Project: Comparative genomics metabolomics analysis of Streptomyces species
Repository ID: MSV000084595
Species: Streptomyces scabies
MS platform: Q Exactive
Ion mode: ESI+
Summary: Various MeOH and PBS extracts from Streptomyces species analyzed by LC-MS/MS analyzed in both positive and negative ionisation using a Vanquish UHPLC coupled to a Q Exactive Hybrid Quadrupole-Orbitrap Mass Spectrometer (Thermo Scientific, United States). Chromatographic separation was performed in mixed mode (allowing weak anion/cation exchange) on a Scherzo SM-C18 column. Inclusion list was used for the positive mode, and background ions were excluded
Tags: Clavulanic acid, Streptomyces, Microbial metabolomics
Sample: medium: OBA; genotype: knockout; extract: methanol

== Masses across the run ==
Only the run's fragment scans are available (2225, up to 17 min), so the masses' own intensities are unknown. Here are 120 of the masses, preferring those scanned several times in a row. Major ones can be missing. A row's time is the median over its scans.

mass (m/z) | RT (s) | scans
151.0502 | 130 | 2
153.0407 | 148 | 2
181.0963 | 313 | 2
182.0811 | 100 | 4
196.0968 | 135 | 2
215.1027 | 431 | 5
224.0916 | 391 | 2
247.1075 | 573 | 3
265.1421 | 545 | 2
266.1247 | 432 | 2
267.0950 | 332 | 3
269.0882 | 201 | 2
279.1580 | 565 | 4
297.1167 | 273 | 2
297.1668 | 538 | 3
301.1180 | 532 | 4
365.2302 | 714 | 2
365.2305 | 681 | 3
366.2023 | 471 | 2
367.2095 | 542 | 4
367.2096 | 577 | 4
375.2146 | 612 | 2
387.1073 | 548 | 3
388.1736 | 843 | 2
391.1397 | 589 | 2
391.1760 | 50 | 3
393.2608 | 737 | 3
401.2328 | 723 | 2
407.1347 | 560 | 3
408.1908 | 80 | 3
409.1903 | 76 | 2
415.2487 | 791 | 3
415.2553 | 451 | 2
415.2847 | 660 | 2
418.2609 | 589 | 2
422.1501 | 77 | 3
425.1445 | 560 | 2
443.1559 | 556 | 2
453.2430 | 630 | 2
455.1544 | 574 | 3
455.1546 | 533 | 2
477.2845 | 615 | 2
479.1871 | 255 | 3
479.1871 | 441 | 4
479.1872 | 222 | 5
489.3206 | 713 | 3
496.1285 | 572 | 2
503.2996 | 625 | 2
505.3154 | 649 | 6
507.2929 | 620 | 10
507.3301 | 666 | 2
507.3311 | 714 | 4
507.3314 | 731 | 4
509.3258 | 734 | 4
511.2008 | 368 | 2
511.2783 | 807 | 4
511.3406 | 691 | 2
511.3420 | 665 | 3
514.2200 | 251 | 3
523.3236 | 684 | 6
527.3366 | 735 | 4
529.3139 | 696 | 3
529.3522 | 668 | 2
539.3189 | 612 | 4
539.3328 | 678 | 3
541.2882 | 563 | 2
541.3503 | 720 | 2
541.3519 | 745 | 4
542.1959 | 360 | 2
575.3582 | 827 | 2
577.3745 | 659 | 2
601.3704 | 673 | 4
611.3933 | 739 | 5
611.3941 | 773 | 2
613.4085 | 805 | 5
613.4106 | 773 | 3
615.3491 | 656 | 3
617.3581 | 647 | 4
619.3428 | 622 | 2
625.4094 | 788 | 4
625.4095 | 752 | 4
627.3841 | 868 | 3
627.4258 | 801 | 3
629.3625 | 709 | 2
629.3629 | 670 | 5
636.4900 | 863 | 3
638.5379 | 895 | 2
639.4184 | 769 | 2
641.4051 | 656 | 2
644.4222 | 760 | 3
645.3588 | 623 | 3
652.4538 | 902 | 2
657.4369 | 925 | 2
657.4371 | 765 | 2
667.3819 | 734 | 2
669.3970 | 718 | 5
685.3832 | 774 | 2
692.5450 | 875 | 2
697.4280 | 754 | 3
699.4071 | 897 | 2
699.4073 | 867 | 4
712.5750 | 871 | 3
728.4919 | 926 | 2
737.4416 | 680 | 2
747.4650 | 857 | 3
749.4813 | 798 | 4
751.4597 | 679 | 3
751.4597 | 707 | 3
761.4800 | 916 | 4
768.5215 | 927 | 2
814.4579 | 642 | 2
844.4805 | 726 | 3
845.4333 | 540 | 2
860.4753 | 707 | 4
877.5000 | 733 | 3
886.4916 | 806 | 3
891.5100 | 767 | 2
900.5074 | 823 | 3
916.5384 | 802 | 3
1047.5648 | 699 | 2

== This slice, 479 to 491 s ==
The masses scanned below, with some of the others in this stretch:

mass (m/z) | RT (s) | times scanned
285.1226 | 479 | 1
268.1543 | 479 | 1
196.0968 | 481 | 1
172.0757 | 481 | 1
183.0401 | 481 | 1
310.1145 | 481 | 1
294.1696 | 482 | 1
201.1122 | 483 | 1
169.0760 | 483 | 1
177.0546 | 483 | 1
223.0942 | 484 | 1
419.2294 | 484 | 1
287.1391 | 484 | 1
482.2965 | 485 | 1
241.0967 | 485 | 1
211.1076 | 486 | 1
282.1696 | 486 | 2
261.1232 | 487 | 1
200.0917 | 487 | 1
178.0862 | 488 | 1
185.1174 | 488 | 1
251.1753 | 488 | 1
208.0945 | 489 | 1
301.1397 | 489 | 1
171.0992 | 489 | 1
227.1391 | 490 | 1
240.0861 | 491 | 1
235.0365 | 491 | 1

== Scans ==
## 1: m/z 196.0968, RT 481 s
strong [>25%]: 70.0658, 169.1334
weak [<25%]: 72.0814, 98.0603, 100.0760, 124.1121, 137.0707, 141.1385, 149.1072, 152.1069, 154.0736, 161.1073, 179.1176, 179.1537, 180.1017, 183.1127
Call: Likely formula C10H13NO3 ([M+H]+, ion C10H14NO3+). Estimated probability 0.74.
Fragment ions:
m/z 124.1121 C8H14N+ (C2O3 lost)
m/z 100.0760 C5H10NO+ (C5H4O2 lost)
m/z 98.0603 C5H8NO+ (C5H6O2 lost)
m/z 72.0814 C4H10N+
m/z 70.0658 C4H8N+

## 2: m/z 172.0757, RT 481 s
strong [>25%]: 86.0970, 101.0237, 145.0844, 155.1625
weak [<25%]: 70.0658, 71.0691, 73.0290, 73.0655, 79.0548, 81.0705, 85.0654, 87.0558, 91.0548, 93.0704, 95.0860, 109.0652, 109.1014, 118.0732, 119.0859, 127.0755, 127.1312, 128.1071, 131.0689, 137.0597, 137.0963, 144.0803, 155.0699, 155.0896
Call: Composition C11H10NO+; not identified further. Another ion of the same compound would help confirm this. Much of the strong signal is not assigned to this ion.

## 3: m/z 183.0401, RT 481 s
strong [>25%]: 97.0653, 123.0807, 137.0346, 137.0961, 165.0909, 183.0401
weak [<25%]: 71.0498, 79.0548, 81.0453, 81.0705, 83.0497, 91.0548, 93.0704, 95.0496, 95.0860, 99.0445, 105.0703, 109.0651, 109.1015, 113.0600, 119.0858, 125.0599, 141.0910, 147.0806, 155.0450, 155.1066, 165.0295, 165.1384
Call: Ion formula probably C7H7N2O4+.

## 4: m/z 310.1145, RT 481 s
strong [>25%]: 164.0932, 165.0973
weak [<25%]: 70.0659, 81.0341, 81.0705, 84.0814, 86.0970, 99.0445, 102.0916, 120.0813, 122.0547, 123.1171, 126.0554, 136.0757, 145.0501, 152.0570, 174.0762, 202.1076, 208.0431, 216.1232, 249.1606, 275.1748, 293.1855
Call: Ion formula probably C12H16N5O5+.

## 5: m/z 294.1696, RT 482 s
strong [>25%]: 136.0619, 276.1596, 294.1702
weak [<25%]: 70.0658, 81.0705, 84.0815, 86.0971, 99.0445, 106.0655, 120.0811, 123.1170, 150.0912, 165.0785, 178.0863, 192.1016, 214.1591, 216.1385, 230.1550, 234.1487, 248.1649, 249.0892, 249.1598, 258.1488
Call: Composition C16H24NO4+; not identified further. Estimated probability 0.99.
Fragment ions:
m/z 294.1702 C16H24NO4+ (precursor)
m/z 276.1596 C16H22NO3+ (H2O lost)
m/z 258.1488 C16H20NO2+ (2 H2O lost)
m/z 248.1649 C15H22NO2+ (CH2O2 lost)
m/z 234.1487 C14H20NO2+ (C2H4O2 lost)
m/z 230.1550 C15H20NO+ (CH2O2 + H2O lost)
m/z 214.1591 C15H20N+ (CH4O4 lost)
m/z 178.0863 C10H12NO2+
m/z 150.0912 C9H12NO+
m/z 120.0811 C8H10N+
m/z 106.0655 C7H8N+
m/z 99.0445 C5H7O2+
m/z 86.0971 C5H12N+
m/z 84.0815 C5H10N+
m/z 81.0705 C6H9+
m/z 70.0658 C4H8N+

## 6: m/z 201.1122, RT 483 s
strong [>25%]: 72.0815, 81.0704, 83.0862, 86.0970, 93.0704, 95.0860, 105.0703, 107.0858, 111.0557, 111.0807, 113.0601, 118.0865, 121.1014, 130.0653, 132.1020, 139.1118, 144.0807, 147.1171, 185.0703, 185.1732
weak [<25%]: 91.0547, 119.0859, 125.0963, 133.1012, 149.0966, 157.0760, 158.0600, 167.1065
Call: Low-mass fragments fit 157.0760 C10H9N2+, 149.0966 C10H13O+, 147.1171 C11H15+, 144.0807 C10H10N+, 139.1118 C9H15O+, 133.1012 C10H13+, 132.1020 C6H14NO2+, 130.0653 C9H8N+, 125.0963 C8H13O+, 121.1014 C9H13+, 113.0601 C6H9O2+, 111.0807 C7H11O+, 107.0858 C8H11+, 95.0860 C7H11+, 93.0704 C7H9+, 81.0704 C6H9+. Possible markers: 130.0653 (indole methylene).

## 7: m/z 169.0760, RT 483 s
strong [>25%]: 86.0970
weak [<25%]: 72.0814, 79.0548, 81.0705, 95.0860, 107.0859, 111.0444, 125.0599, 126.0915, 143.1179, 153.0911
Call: Ion formula probably C11H9N2+. Possibly formed in the source. Much of the strong signal is not assigned to this ion.

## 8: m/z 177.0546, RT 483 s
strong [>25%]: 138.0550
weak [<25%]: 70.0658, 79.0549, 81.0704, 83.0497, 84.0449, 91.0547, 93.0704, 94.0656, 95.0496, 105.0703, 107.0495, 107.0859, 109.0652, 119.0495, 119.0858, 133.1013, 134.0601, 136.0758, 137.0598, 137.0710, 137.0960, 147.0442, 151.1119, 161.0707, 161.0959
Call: Likely formula C10H8O3 ([M+H]+, ion C10H9O3+). Much of the strong signal is not assigned to this ion.

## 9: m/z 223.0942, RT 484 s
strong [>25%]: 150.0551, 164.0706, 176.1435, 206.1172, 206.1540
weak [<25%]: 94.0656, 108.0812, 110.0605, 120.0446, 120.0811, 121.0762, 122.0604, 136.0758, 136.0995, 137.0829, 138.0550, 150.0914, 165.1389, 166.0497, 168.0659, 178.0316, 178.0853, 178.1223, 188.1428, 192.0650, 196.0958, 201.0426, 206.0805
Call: Low-mass fragments fit 168.0659 C8H10NO3+, 166.0497 C8H8NO3+, 150.0914 C9H12NO+, 121.0762 C7H9N2+, 120.0811 C8H10N+, 94.0656 C6H8N+.

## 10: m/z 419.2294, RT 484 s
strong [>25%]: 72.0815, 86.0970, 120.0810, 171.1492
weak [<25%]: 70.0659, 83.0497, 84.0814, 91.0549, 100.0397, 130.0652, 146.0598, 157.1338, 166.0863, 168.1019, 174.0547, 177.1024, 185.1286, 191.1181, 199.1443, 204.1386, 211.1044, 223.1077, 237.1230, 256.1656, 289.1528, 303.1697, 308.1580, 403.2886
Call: Low-mass fragments fit 171.1492 C9H19N2O+, 157.1338 C8H17N2O+, 146.0598 C9H8NO+, 130.0652 C9H8N+, 120.0810 C8H10N+, 91.0549 C7H7+, 86.0970 C5H12N+. Possible markers: 120.0810 (phenylalanine immonium), 86.0970 (leucine or isoleucine immonium).

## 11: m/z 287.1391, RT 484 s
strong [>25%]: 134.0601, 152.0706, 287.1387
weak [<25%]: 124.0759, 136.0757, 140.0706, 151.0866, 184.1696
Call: Likely formula C16H18N2O3 ([M+H]+, ion C16H19N2O3+). Estimated probability 0.98. Likely class: Pyridines and derivatives.
Candidates for C16H18N2O3 [M+H]+, with the chance of each:
Cc1ncc(CO)c(CNC(=O)Cc2ccccc2)c1O (in silico): 20%
Cc1ncc(CO)c(CNC2COc3ccccc32)c1O: 10%
something else: 70%
Fragment ions:
m/z 287.1387 C16H19N2O3+ (precursor)
m/z 152.0706 C8H10NO2+
m/z 151.0866 C8H11N2O+
m/z 140.0706 C7H10NO2+
m/z 134.0601 C8H8NO+

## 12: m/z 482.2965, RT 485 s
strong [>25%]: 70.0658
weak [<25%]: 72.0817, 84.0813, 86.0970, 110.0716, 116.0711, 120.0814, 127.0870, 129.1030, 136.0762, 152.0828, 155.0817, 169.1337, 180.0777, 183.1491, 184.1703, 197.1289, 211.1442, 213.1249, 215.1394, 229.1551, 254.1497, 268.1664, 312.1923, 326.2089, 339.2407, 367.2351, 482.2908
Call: Likely formula C23H39N5O6 ([M+H]+, ion C23H40N5O6+). Estimated probability 0.87. Likely class: Polypeptides. A better scan would help confirm this.
Fragment ions:
m/z 367.2351 C18H31N4O4+
m/z 312.1923 C15H26N3O4+
m/z 268.1664 C13H22N3O3+
m/z 254.1497 C12H20N3O3+
m/z 229.1551 C11H21N2O3+
m/z 215.1394 C10H19N2O3+
m/z 211.1442 C11H19N2O2+
m/z 197.1289 C10H17N2O2+
m/z 184.1703 C11H22NO+
m/z 183.1491 C10H19N2O+
m/z 180.0777 C8H10N3O2+
m/z 169.1337 C9H17N2O+
m/z 155.0817 C7H11N2O2+
m/z 152.0828 C7H10N3O+
m/z 136.0762 C8H10NO+
m/z 129.1030 C6H13N2O+
m/z 127.0870 C6H11N2O+
m/z 120.0814 C8H10N+
m/z 116.0711 C5H10NO2+
m/z 110.0716 C5H8N3+
m/z 86.0970 C5H12N+
m/z 84.0813 C5H10N+
m/z 72.0817 C4H10N+
m/z 70.0658 C4H8N+

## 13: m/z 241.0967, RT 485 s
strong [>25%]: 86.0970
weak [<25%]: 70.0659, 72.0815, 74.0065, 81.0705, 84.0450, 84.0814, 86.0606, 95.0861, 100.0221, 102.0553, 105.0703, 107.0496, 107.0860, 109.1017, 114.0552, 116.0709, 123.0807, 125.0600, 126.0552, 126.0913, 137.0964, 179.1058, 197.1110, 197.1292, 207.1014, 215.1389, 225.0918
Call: Composition C14H13N2O2+; not identified further. A better scan would help confirm this.

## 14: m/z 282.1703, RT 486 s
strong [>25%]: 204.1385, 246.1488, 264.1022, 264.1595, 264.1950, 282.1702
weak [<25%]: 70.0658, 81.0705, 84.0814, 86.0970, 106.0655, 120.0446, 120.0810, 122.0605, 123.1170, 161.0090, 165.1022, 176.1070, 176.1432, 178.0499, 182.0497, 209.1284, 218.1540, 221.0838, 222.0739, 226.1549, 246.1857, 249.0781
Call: Ion formula probably C15H24NO4+. Estimated probability 0.89.
Candidates for C15H23NO4 [M+H]+, with the chance of each:
11-azaartemisinin, CC1CCC2C(C)C(O)=NC3OC4(C)CCC1C32OO4: 21%
ethyl 4-[bis(2-hydroxypropyl)amino]benzoate, CCOC(=O)c1ccc(N(CC(C)O)CC(C)O)cc1: 19%
something else: 60%
Fragment ions:
m/z 282.1702 C15H24NO4+ (precursor)
m/z 264.1595 C15H22NO3+ (H2O lost)
m/z 246.1488 C15H20NO2+ (2 H2O lost)
m/z 218.1540 C14H20NO+ (CH2O2 + H2O lost)
m/z 204.1385 C13H18NO+ (C2H6O3 lost)
m/z 176.1432 C12H18N+
m/z 176.1070 C11H14NO+
m/z 123.1170 C9H15+
m/z 122.0605 C7H8NO+
m/z 120.0810 C8H10N+
m/z 120.0446 C7H6NO+
m/z 106.0655 C7H8N+
m/z 86.0970 C5H12N+
m/z 84.0814 C5H10N+
m/z 81.0705 C6H9+
m/z 70.0658 C4H8N+

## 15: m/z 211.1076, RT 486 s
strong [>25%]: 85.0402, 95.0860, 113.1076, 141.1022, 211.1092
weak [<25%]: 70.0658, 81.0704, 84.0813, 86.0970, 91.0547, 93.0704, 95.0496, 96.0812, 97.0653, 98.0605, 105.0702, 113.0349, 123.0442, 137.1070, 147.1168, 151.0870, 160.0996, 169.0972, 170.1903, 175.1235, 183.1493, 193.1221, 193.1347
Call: Likely formula C10H14N2O3 ([M+H]+, ion C10H15N2O3+). Estimated probability 0.72.
Fragment ions:
m/z 211.1092 C10H15N2O3+ (precursor)
m/z 169.0972 C8H13N2O2+ (C2H2O lost)
m/z 151.0870 C8H11N2O+ (C2H4O2 lost)
m/z 141.1022 C7H13N2O+ (C3H2O2 lost)
m/z 137.1070 C8H13N2+ (C2H2O3 lost)
m/z 123.0442 C7H7O2+ (C3H8N2O lost)
m/z 113.1076 C6H13N2+ (C4H2O3 lost)
m/z 113.0349 C4H5N2O2+ (C6H10O lost)
m/z 105.0702 C8H9+
m/z 98.0605 C5H8NO+
m/z 97.0653 C6H9O+
m/z 96.0812 C6H10N+
m/z 95.0860 C7H11+
m/z 95.0496 C6H7O+
m/z 93.0704 C7H9+
m/z 91.0547 C7H7+
m/z 86.0970 C5H12N+
m/z 85.0402 C3H5N2O+
m/z 84.0813 C5H10N+
m/z 81.0704 C6H9+
m/z 70.0658 C4H8N+

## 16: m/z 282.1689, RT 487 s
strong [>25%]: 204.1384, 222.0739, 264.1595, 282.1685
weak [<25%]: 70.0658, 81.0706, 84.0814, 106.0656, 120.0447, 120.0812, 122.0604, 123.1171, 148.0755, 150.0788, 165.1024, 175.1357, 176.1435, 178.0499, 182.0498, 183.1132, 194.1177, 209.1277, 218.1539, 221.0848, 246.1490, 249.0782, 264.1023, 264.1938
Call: Losses from the precursor: H2O to 264.1595, 2 H2O to 246.1490. Low-mass fragments fit 106.0656 C7H8N+, 84.0814 C5H10N+.

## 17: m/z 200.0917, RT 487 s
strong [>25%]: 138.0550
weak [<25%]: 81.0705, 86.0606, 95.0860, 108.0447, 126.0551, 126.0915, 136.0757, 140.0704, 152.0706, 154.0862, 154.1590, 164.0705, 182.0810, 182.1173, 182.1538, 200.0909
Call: Composition C9H14NO4+; not identified further. Estimated probability 0.99.
Fragment ions:
m/z 200.0909 C9H14NO4+ (precursor)
m/z 182.0810 C9H12NO3+ (H2O lost)
m/z 164.0705 C9H10NO2+ (2 H2O lost)
m/z 154.0862 C8H12NO2+ (CH2O2 lost)
m/z 152.0706 C8H10NO2+ (CH4O2 lost)
m/z 140.0704 C7H10NO2+ (C2H4O2 lost)
m/z 138.0550 C7H8NO2+ (C2H6O2 lost)
m/z 126.0915 C7H12NO+ (C2H2O3 lost)
m/z 126.0551 C6H8NO2+ (C3H6O2 lost)
m/z 108.0447 C6H6NO+ (C3H8O3 lost)
m/z 95.0860 C7H11+
m/z 86.0606 C4H8NO+
m/z 81.0705 C6H9+

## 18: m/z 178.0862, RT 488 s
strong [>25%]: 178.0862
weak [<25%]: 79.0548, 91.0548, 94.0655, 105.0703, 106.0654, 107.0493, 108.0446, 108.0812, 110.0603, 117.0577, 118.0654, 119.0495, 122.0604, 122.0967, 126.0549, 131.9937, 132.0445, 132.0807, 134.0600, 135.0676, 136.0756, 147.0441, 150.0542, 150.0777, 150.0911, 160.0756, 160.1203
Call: Composition C10H12NO2+; not identified further. Estimated probability 0.99.
Fragment ions:
m/z 178.0862 C10H12NO2+ (precursor)
m/z 160.0756 C10H10NO+ (H2O lost)
m/z 150.0911 C9H12NO+ (CO lost)
m/z 150.0542 C8H8NO2+ (C2H4 lost)
m/z 147.0441 C9H7O2+ (CH5N lost)
m/z 136.0756 C8H10NO+ (C2H2O lost)
m/z 135.0676 C8H9NO+•
m/z 134.0600 C8H8NO+ (C2H4O lost)
m/z 132.0807 C9H10N+ (CH2O2 lost)
m/z 132.0445 C8H6NO+ (C2H6O lost)
m/z 126.0549 C6H8NO2+ (C4H4 lost)
m/z 122.0967 C8H12N+ (C2O2 lost)
m/z 122.0604 C7H8NO+ (C3H4O lost)
m/z 119.0495 C8H7O+ (C2H5NO lost)
m/z 118.0654 C8H8N+ (C2H4O2 lost)
m/z 110.0603 C6H8NO+ (C4H4O lost)
m/z 108.0812 C7H10N+ (C3H2O2 lost)
m/z 108.0446 C6H6NO+ (C4H6O lost)
m/z 107.0493 C7H7O+ (C3H5NO lost)
m/z 106.0654 C7H8N+ (C3H4O2 lost)
m/z 105.0703 C8H9+ (C2H3NO2 lost)
m/z 94.0655 C6H8N+ (C4H4O2 lost)
m/z 91.0548 C7H7+ (C3H5NO2 lost)
m/z 79.0548 C6H7+ (C4H5NO2 lost)

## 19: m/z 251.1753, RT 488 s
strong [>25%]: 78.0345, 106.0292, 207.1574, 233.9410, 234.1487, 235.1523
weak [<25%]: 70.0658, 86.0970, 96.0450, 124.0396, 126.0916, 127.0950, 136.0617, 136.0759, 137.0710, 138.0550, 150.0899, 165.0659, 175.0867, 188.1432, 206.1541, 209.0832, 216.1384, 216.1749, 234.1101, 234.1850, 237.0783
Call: Ion formula probably C14H23N2O2+. Much of the strong signal is not assigned to this ion.

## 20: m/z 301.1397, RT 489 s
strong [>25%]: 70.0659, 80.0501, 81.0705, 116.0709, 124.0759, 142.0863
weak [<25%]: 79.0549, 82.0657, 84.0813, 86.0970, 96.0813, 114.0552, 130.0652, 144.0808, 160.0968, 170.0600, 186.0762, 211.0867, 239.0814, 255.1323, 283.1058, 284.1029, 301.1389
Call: Likely formula C13H20N2O6 ([M+H]+, ion C13H21N2O6+). Estimated probability 0.91.
Fragment ions:
m/z 301.1389 C13H21N2O6+ (precursor)
m/z 283.1058 C13H17NO6+•
m/z 211.0867 C13H11N2O+
m/z 186.0762 C8H12NO4+
m/z 170.0600 C11H8NO+
m/z 160.0968 C7H14NO3+
m/z 144.0808 C10H10N+
m/z 142.0863 C7H12NO2+
m/z 130.0652 C9H8N+
m/z 124.0759 C7H10NO+
m/z 116.0709 C5H10NO2+
m/z 114.0552 C5H8NO2+
m/z 96.0813 C6H10N+
m/z 81.0705 C6H9+
m/z 80.0501 C5H6N+
m/z 70.0659 C4H8N+

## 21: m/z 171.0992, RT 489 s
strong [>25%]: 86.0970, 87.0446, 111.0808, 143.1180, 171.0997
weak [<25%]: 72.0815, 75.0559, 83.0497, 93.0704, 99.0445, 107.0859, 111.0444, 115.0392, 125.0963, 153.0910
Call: Low-mass fragments fit 111.0444 C6H7O2+.

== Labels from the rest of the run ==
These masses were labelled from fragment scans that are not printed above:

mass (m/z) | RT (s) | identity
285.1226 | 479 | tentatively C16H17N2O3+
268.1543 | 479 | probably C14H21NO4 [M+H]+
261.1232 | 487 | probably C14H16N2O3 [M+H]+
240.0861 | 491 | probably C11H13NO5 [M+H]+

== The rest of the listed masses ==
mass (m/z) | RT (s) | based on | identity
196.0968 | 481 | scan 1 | probably C10H13NO3 [M+H]+
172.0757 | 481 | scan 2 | probably C11H10NO+ (the spectrum may be mixed)
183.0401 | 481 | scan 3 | tentatively C7H7N2O4+
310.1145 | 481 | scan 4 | tentatively C12H16N5O5+
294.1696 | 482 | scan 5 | C16H24NO4+
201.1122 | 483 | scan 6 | unassigned
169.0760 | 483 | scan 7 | tentatively C11H9N2+ (the spectrum may be mixed)
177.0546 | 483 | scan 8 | probably C10H8O3 [M+H]+ (the spectrum may be mixed)
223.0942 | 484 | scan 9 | unassigned
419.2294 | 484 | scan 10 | unassigned
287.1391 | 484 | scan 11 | probably C16H18N2O3 [M+H]+
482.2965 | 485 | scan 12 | probably C23H39N5O6 [M+H]+
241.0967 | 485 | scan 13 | probably C14H13N2O2+
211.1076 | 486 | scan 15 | probably C10H14N2O3 [M+H]+
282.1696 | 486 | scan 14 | tentatively C15H24NO4+
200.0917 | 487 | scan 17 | C9H14NO4+
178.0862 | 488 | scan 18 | C10H12NO2+
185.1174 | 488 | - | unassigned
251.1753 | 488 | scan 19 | tentatively C14H23N2O2+ (the spectrum may be mixed)
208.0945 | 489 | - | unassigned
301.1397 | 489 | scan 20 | probably C13H20N2O6 [M+H]+
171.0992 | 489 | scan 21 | unassigned
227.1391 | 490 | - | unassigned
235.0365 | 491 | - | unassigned